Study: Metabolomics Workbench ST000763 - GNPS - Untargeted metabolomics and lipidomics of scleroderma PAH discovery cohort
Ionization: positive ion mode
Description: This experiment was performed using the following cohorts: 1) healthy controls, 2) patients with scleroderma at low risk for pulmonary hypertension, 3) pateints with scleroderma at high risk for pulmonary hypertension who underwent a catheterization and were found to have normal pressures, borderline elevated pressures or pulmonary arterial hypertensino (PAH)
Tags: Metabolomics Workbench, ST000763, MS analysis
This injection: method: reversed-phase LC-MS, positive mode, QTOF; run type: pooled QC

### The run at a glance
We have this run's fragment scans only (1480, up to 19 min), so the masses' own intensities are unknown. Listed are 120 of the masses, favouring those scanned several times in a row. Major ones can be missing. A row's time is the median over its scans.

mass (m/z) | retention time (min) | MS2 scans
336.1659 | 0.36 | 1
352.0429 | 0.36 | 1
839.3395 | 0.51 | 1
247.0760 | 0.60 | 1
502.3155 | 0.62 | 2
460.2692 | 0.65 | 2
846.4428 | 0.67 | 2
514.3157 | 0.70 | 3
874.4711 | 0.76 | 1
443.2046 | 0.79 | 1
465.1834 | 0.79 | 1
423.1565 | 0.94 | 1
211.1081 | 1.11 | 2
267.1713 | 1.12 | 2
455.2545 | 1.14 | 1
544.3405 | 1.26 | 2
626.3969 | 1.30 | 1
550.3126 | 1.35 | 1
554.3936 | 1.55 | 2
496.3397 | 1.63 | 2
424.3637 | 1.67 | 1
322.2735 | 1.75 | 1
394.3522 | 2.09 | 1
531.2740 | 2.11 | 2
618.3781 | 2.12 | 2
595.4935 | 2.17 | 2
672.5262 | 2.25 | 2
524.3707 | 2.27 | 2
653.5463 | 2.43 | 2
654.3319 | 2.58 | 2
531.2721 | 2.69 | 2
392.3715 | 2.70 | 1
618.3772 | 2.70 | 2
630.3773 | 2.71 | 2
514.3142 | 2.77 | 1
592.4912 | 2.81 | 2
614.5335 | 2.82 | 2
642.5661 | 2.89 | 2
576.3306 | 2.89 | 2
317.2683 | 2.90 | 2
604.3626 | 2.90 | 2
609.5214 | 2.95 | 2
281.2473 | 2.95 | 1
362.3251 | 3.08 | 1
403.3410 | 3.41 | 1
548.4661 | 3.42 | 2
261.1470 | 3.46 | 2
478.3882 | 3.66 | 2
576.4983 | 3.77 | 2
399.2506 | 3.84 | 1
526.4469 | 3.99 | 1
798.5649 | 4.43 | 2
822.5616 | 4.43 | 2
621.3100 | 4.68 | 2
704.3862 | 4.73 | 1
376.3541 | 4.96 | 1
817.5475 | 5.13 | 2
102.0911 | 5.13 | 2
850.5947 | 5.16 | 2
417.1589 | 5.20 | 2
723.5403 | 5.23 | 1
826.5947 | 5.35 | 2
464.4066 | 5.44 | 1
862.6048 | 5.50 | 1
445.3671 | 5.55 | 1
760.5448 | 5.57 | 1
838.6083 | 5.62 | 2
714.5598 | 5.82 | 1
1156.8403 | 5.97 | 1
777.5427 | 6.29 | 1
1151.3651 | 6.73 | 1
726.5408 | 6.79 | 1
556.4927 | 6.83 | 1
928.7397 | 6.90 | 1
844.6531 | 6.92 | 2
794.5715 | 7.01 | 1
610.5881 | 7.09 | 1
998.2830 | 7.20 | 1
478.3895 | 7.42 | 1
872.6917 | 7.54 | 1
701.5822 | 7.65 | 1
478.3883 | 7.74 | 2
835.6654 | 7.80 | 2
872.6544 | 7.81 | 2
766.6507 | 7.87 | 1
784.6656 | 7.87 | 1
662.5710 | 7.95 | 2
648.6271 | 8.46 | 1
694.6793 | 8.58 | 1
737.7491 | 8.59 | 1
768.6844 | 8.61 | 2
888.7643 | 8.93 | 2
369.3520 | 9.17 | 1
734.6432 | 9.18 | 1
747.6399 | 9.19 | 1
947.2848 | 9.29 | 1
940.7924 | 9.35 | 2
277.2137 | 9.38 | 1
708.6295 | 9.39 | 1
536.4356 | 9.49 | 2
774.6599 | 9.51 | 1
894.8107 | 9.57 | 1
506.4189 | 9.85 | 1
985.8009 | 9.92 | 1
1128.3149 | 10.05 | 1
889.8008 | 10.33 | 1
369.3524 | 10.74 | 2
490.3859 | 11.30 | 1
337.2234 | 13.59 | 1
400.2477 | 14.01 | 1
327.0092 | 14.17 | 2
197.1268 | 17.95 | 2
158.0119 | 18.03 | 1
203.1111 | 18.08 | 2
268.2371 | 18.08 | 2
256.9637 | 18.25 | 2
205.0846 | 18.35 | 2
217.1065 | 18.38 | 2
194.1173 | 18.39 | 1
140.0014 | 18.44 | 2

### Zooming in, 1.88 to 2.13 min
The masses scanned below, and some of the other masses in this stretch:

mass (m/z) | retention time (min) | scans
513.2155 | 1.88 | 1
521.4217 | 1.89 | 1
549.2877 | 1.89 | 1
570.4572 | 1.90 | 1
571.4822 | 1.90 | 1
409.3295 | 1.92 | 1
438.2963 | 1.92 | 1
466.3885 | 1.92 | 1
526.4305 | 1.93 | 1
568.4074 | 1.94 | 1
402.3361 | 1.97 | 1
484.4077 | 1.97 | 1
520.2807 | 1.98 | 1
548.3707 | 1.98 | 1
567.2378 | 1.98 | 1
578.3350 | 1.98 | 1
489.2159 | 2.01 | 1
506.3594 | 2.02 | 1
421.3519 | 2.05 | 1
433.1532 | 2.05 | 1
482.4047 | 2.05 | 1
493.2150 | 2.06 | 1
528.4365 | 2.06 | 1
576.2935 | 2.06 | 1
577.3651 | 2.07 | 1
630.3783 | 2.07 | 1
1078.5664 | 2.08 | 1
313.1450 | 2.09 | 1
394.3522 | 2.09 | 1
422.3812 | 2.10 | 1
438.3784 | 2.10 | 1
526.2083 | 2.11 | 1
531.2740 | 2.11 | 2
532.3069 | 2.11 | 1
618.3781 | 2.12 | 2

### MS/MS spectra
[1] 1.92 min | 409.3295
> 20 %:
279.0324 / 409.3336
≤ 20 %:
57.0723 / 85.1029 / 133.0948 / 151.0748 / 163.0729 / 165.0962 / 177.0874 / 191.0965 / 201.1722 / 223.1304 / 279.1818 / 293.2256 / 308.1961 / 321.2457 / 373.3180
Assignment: Best ion formula, uncertain: C25H45O4+. This scan alone may not settle the call.

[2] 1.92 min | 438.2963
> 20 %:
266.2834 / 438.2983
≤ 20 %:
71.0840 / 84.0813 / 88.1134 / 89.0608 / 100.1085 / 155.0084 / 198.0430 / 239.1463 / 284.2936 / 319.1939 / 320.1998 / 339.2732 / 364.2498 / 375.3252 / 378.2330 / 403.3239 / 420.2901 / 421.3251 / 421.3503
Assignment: Likely the lipid LPE O-16:1 (C21H44NO6P, [M+H]+). This scan alone may not settle the call.
Annotated peaks: 266.2834: C18H36N+ | 284.2936: C18H38NO+ | 420.2901: C21H43NO5P+ loss of H2O | 438.2983: precursor

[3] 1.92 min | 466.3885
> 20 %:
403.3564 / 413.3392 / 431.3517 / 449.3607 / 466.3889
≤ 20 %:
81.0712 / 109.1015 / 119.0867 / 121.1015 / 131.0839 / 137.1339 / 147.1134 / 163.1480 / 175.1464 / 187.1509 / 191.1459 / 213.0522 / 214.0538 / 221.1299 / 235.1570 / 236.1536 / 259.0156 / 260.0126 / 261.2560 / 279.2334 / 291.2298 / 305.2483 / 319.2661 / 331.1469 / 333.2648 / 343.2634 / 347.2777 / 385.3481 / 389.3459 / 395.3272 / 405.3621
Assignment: The ion is C28H52NO4+. This scan alone may not settle the call.
Annotated peaks: 279.2334: C18H31O2+ | 305.2483: C20H33O2+ | 385.3481: C27H45O+ | 403.3564: C27H47O2+ loss of CH5NO2 | 431.3517: C28H47O3+ loss of H2O + NH3 | 466.3889: precursor

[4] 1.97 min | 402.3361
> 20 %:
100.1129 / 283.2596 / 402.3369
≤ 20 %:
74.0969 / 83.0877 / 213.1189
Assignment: Best ion formula, uncertain: C26H44NO2+. This scan alone may not settle the call.
Candidates for C26H43NO2 [M+H]+, with the chance of each: CC1CCCCN1C(=O)C1CCC2C3CCC4CC(C)(O)CCC4C3CCC12C, p=0.10 | CC1(O)CCC2C(CCC3C2CCC2(C)C(C(=O)N4CCCCCC4)CCC32)C1, p=0.05 | CC1(O)CCC2C(CCC3C2CCC2(C)C(C(=O)NC4CCCCC4)CCC32)C1, p=0.04 | something else, p=0.81
Annotated peaks: 74.0969: C4H12N+ | 100.1129: C6H14N+ | 402.3369: precursor

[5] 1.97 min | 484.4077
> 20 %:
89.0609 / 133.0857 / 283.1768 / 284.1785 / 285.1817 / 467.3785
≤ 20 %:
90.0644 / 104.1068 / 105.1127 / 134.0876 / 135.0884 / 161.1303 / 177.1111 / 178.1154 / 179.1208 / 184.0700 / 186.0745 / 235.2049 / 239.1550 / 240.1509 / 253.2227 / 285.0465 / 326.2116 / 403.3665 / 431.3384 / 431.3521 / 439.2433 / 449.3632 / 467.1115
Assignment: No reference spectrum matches. No formula scored well. Small ions: 105.1127 C3H13N4+, 104.1068 C5H14NO+.

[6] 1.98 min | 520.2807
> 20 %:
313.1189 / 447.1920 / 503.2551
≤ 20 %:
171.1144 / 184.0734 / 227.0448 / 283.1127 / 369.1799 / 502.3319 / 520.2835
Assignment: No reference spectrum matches. Ranked ion formulas (unconfirmed): C30H38N3O5+ 0.71; C25H43N3NaO5S+ 0.12. Assuming C30H38N3O5+: assigned product ions: 503.2551 C30H35N2O5+, 447.1920 C26H27N2O5+, 313.1189 C17H17N2O4+, 227.0448 C12H7N2O3+. Neutral losses: NH3 to 503.2551.

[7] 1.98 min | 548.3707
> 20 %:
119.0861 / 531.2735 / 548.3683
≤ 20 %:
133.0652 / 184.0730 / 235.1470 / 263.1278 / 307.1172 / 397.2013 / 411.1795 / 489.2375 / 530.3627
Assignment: The ion is C28H55NO7P+. Much of the strong signal is not assigned to this ion.

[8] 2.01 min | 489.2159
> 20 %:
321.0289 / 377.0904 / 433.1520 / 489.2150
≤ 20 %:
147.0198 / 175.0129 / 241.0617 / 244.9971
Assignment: Best ion formula, uncertain: C23H39O7P2+. Another ion of the same compound would help confirm this.
Annotated peaks: 321.0289: C11H15O7P2+ | 377.0904: C15H23O7P2+ | 489.2150: precursor

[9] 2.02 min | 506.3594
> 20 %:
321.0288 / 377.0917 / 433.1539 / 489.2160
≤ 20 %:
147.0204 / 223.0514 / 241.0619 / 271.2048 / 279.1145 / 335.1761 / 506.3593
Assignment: Best ion formula, uncertain: C26H53NO6P+. Much of the strong signal is not assigned to this ion.

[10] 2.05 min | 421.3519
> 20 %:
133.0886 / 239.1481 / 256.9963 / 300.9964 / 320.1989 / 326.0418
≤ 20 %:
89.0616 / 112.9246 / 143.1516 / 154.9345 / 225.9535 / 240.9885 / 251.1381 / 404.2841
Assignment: Best ion formula, uncertain: C23H49O6+. This scan alone may not settle the call.

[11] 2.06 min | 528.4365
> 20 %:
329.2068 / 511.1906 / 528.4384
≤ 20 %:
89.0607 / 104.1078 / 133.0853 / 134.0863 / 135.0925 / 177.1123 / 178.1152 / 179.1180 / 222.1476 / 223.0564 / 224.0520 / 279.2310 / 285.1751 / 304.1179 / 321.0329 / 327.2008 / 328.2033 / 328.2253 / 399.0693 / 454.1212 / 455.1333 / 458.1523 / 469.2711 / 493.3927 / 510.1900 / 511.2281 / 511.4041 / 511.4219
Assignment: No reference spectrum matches. No formula scored well. Small ions: 104.1078 C5H14NO+, 89.0607 C4H9O2+.

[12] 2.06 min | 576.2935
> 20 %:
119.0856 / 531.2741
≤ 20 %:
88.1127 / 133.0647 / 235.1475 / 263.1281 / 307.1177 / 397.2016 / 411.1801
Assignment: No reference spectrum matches. Ranked ion formulas (unconfirmed): C27H47NO10P+ 0.57. The first would be C27H46NO10P as [M+H]+. Assuming C27H47NO10P+: fragment formulas: 531.2741 C26H44O9P+, 307.1177 C16H19O6+, 263.1281 C15H19O4+, 133.0647 C9H9O+, 119.0856 C9H11+, 88.1127 C5H14N+. Neutral losses: CH3NO to 531.2741.

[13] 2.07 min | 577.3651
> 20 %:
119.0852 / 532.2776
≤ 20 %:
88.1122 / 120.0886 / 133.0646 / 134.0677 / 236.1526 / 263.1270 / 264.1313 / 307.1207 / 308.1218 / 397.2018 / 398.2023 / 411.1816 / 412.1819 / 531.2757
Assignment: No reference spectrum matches. No formula scored well. Small ions: 119.0852 C9H11+, 88.1122 C5H14N+.

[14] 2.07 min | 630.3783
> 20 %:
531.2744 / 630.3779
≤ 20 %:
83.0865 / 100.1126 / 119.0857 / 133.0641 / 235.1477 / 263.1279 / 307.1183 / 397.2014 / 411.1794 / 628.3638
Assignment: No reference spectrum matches. Ranked ion formulas (unconfirmed): C39H52NO6+ 0.49. Small ions: 119.0857 C9H11+, 100.1126 C6H14N+.

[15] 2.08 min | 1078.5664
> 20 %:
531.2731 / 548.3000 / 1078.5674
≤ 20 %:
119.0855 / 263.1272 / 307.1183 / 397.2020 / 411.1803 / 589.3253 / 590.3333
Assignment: Best ion formula, uncertain: C66H80NO12+. Another ion of the same compound would help confirm this. Much of the strong signal is not assigned to this ion.

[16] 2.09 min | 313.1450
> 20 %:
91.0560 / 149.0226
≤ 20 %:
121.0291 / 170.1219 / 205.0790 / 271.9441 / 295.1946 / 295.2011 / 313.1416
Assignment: Best ion formula, uncertain: C19H21O4+. This scan alone may not settle the call.

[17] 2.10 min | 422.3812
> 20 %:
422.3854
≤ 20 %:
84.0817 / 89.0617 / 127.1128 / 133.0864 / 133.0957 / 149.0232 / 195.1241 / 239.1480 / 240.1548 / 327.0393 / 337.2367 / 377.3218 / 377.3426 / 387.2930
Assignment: Best ion formula, uncertain: C23H52NO5+. This scan alone may not settle the call.

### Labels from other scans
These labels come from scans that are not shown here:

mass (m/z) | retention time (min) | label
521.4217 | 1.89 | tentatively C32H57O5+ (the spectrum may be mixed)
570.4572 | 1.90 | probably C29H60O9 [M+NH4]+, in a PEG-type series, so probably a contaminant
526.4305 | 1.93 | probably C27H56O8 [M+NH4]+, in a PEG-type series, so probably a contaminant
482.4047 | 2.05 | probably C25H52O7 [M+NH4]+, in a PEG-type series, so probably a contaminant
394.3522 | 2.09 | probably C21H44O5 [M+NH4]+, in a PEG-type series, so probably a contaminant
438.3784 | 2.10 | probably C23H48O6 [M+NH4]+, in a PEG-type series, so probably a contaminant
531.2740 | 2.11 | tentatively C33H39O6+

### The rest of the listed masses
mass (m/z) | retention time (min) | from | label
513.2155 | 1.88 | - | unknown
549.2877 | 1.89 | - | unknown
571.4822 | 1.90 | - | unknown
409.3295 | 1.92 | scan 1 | tentatively C25H45O4+
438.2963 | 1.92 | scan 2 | likely LPE O-16:1, C21H44NO6P [M+H]+
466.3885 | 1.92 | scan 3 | probably C28H52NO4+
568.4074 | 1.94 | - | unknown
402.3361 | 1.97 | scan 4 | tentatively C26H44NO2+
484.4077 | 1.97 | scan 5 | unknown
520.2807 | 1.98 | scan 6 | unknown
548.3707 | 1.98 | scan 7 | probably C28H55NO7P+ (the spectrum may be mixed)
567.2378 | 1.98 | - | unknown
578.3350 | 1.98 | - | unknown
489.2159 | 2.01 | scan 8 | tentatively C23H39O7P2+
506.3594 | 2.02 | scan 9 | tentatively C26H53NO6P+ (the spectrum may be mixed)
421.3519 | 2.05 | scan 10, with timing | probably [M+H]+ of the molecule that gives 438.3784 (C23H48O6), in a PEG-type series, so probably a contaminant
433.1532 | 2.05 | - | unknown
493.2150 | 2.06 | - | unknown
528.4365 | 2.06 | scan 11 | unknown
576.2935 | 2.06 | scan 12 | unknown
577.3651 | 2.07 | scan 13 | unknown
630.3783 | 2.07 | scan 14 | unknown
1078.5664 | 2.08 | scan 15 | tentatively C66H80NO12+ (the spectrum may be mixed)
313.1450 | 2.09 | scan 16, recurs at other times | tentatively C19H21O4+ (perhaps background, or a peak's tail)
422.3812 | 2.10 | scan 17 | tentatively C23H52NO5+
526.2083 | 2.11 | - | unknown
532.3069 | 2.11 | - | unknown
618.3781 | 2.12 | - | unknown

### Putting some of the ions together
- At 2.10 min, 2 masses probably come from one molecule, C23H48O6, in a PEG-type series, so probably a contaminant: 438.3784 [M+NH4]+ and 421.3519 [M+H]+.